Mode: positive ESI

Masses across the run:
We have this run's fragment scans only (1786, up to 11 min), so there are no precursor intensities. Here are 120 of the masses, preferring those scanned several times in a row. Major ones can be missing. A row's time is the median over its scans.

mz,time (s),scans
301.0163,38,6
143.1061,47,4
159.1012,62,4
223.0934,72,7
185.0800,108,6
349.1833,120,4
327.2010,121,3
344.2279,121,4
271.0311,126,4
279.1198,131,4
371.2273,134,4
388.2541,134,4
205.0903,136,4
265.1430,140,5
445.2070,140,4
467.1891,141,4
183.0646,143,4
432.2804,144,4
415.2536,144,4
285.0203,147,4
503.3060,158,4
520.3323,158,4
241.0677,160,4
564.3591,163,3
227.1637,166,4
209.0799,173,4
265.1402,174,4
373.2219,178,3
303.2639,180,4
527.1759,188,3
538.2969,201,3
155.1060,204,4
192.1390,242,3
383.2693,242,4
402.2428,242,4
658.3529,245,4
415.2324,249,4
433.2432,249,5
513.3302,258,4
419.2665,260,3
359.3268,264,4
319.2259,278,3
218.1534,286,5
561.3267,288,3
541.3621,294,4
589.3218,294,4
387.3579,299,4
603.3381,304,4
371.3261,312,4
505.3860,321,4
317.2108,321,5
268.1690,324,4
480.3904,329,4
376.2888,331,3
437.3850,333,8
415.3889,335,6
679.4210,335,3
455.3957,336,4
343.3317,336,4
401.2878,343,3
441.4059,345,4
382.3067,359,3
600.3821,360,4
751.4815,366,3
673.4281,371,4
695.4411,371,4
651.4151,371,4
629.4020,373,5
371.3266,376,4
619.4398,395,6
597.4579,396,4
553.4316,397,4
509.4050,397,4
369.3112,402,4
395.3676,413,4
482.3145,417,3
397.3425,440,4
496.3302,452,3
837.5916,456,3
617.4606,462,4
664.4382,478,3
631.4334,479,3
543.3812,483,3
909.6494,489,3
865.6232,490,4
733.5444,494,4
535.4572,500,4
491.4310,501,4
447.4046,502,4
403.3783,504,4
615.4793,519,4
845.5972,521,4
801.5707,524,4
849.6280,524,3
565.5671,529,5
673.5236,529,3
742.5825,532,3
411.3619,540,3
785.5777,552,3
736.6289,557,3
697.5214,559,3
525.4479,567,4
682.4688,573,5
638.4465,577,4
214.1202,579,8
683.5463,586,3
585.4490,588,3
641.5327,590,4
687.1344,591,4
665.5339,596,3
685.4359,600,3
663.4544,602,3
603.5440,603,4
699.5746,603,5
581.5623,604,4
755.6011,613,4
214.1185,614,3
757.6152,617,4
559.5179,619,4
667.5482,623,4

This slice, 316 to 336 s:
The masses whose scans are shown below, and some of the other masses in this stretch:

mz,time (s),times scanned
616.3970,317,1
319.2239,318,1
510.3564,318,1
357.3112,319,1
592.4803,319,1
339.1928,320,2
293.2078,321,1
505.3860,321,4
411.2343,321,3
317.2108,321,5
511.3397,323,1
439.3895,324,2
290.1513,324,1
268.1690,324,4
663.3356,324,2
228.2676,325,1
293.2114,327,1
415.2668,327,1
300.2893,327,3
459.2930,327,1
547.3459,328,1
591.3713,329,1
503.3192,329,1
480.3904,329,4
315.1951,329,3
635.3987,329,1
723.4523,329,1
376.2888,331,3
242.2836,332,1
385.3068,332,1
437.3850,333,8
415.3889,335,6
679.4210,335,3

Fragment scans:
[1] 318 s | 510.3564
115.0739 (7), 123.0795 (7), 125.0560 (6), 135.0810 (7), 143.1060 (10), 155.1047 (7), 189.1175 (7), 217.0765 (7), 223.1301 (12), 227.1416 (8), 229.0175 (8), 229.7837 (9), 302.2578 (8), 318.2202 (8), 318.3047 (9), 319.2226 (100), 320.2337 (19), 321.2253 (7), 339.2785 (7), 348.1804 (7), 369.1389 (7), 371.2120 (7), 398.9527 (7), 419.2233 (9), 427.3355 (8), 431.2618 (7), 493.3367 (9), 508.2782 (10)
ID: Small ions: 143.1060 C8H15O2+.

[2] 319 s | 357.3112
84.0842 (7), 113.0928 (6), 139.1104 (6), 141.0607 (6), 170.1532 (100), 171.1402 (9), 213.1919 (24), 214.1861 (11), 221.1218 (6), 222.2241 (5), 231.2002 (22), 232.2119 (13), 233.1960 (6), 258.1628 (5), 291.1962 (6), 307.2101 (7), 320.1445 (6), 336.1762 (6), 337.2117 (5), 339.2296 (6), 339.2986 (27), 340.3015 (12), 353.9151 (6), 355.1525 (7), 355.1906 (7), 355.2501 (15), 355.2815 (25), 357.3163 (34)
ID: Ion formula C20H41N2O3+; adduct and structure open.
Peak formulas, by exact mass: 139.1104: C9H15O+ | 170.1532: C10H20NO+ | 339.2986: C20H39N2O2+

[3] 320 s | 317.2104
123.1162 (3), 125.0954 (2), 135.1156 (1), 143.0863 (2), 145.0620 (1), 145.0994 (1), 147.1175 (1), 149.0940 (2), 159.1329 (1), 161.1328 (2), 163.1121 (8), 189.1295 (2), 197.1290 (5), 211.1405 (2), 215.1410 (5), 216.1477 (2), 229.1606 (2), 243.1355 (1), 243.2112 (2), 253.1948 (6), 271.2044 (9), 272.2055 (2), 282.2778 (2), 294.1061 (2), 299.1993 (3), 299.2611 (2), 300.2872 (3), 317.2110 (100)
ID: Ion formula C20H29O3+; adduct and structure open.

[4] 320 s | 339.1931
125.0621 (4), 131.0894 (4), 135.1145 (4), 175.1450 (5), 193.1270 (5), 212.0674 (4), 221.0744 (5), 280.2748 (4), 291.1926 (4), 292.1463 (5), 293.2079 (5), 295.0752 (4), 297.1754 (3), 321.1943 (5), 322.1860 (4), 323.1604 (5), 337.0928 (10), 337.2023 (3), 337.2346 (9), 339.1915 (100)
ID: Tentative composition C20H28NaO3+. A better scan would help confirm this.

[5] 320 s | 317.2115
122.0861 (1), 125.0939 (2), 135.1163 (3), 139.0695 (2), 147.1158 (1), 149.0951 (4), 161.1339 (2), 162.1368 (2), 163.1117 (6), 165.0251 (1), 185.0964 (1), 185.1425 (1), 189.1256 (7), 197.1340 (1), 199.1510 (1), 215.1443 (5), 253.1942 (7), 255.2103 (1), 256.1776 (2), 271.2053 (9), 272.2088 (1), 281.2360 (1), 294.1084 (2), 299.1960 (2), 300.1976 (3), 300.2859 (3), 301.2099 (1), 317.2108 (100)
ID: Ion formula C20H29O3+; adduct and structure open.

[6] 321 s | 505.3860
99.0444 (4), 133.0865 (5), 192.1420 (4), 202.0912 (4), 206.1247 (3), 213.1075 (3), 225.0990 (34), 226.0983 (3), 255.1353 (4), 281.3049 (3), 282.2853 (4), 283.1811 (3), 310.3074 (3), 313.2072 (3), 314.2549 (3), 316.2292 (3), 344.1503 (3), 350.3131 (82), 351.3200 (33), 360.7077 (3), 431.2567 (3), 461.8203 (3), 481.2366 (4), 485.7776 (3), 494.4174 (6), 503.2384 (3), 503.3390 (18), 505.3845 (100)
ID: Tentative composition C31H53O5+. A better scan would help confirm this. Some main peaks are unassigned, so the spectrum may be mixed.

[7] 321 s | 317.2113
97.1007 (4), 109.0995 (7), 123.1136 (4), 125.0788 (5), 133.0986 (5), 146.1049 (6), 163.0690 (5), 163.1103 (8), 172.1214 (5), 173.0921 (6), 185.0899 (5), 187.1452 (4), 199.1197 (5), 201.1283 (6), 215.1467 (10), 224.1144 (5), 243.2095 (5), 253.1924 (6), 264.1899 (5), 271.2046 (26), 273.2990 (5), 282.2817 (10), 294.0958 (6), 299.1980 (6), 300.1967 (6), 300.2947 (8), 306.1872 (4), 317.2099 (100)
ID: C20H29O3+; most likely C20H28O3 as [M+H]+. No structure assigned.

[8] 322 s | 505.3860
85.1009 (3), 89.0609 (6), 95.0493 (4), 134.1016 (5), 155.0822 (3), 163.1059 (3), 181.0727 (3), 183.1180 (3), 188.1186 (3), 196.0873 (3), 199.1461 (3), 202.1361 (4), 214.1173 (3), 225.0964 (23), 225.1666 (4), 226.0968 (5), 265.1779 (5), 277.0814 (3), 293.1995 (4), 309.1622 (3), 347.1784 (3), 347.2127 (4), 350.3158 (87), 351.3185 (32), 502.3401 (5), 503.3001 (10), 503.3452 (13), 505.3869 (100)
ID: Tentative composition C31H53O5+. A better scan would help confirm this.
Peak formulas, by exact mass: 95.0493: C6H7O+ | 265.1779: C16H25O3+ | 505.3869: precursor

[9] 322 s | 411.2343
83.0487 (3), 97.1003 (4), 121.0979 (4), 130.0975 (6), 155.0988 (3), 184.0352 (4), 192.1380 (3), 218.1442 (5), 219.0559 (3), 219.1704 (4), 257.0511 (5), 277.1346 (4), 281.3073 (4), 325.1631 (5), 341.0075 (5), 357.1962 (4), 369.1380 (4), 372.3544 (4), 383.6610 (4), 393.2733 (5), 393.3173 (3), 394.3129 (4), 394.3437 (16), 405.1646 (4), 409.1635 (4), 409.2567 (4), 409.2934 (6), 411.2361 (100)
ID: Small ions: 97.1003 C7H13+, 83.0487 C5H7O+.

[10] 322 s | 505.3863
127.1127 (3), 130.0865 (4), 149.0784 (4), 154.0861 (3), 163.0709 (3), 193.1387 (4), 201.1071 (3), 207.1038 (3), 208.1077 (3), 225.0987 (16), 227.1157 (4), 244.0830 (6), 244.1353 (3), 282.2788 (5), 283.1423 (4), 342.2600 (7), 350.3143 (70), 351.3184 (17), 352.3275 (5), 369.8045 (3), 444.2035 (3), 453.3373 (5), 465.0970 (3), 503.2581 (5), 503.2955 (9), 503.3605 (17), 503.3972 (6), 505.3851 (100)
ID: Tentative composition C31H53O5+. A better scan would help confirm this. Some main peaks are unassigned, so the spectrum may be mixed.

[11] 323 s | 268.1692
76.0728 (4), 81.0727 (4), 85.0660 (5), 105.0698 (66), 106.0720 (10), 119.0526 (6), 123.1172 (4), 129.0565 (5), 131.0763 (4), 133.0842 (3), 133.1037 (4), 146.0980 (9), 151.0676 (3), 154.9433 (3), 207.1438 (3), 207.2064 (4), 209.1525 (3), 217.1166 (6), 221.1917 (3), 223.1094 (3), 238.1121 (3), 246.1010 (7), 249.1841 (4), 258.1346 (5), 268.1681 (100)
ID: Tentative composition C18H22NO+.
Peak formulas, by exact mass: 105.0698: C8H9+ | 268.1681: precursor

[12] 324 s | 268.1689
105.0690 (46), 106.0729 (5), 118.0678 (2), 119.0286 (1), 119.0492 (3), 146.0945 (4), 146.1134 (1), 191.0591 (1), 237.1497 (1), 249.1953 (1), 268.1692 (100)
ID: Tentative composition C18H22NO+. A better scan would help confirm this.
Peak formulas, by exact mass: 105.0690: C8H9+ | 119.0492: C8H7O+ | 268.1692: precursor

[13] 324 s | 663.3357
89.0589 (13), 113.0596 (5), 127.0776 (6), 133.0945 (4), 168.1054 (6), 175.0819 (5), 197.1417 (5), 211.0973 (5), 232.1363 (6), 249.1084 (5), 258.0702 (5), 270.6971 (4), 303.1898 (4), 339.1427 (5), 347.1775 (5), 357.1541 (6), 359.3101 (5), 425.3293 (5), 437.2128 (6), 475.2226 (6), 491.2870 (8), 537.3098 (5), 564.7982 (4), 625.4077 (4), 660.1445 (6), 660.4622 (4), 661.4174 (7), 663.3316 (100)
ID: Tentative composition C33H52NaO12+. A better scan would help confirm this.

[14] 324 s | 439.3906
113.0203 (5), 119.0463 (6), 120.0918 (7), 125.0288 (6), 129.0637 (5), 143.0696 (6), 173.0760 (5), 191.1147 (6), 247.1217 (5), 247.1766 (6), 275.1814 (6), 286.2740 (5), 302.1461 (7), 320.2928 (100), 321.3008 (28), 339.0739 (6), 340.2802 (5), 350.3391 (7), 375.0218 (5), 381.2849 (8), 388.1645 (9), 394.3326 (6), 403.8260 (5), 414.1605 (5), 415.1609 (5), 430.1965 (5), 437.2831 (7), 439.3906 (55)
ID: Small ions: 143.0696 C7H11O3+. Candidate ion formulas, none certain: C26H51N2O3+, score 0.10.

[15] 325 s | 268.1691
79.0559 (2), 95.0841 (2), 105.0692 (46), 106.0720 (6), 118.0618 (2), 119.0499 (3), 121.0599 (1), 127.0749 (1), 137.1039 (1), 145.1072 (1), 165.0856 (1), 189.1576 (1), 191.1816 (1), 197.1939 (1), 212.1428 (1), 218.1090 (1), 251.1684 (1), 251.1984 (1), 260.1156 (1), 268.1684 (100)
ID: Tentative composition C18H22NO+. A better scan would help confirm this.
Peak formulas, by exact mass: 105.0692: C8H9+ | 268.1684: precursor

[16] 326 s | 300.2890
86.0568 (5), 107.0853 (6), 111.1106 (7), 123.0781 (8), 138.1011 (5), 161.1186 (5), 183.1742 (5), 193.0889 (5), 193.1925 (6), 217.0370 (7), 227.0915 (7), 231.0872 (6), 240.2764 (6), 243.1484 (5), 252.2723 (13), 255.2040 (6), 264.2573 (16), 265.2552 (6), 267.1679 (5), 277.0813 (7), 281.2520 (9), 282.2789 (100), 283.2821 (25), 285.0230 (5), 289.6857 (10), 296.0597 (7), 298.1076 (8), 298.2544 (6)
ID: Ion formula C18H38NO2+; adduct and structure open.
Candidates for C18H37NO2 [M+H]+, with the chance of each: 3-dehydro-sphinganine, CCCCCCCCCCCCCCCC(=O)C(N)CO: 14% | not listed: 86%
Peak formulas, by exact mass: 107.0853: C8H11+ | 183.1742: C12H23O+ | 282.2789: C18H36NO+

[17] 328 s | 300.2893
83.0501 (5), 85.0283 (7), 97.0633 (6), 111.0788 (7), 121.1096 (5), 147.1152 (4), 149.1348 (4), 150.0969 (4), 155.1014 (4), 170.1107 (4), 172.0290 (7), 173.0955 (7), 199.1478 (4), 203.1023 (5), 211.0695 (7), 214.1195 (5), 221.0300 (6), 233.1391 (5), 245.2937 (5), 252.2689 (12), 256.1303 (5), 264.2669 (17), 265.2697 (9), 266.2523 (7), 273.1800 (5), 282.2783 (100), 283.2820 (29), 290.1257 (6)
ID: C18H38NO2+; most likely C18H37NO2 as [M+H]+. No structure assigned.
Peak formulas, by exact mass: 85.0283: C4H5O2+ | 97.0633: C6H9O+ | 147.1152: C11H15+ | 264.2669: C18H34N+ | 282.2783: C18H36NO+

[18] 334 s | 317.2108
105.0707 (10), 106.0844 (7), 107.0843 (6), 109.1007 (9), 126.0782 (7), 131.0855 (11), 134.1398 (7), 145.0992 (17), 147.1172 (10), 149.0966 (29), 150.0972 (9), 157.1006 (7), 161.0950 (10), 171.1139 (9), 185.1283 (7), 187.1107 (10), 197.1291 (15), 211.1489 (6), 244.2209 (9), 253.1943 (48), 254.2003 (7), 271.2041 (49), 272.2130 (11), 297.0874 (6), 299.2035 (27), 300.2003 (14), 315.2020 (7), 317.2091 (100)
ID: Ion formula C20H29O3+; adduct and structure open.

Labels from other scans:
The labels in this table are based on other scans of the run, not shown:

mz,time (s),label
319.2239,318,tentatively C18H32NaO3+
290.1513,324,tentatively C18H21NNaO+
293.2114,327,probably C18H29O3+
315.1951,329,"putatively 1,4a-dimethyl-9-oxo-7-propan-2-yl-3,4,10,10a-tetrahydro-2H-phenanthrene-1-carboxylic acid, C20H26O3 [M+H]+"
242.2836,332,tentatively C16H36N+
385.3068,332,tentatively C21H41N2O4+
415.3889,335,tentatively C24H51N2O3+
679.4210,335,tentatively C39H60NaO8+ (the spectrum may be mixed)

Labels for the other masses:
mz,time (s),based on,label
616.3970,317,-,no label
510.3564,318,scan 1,no label
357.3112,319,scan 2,C20H41N2O3+
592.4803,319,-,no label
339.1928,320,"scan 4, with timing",probably [M+Na]+ of the molecule that gives 317.2108 (C20H28O3)
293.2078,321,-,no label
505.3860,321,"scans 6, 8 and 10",tentatively C31H53O5+ (the spectrum may be mixed)
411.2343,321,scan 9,no label
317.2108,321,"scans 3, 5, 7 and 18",probably C20H28O3 [M+H]+
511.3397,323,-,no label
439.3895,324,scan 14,no label
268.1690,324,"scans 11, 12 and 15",tentatively C18H22NO+
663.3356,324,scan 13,tentatively C33H52NaO12+
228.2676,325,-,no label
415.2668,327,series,"probably an ethoxylated polymer, in a series 44.026 Da apart in neutral mass"
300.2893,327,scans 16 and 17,probably C18H37NO2 [M+H]+
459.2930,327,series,"probably an ethoxylated polymer, in a series 44.026 Da apart in neutral mass"
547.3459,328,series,"probably an ethoxylated polymer, in a series 44.026 Da apart in neutral mass"
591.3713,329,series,"probably an ethoxylated polymer, in a series 44.026 Da apart in neutral mass"
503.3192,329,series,"probably an ethoxylated polymer, in a series 44.026 Da apart in neutral mass"
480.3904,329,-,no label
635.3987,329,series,"probably an ethoxylated polymer, in a series 44.026 Da apart in neutral mass"
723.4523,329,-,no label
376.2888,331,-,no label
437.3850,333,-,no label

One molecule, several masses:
- At 321 s, 2 masses probably come from one molecule, C20H28O3: 317.2108 [M+H]+ and 339.1928 [M+Na]+.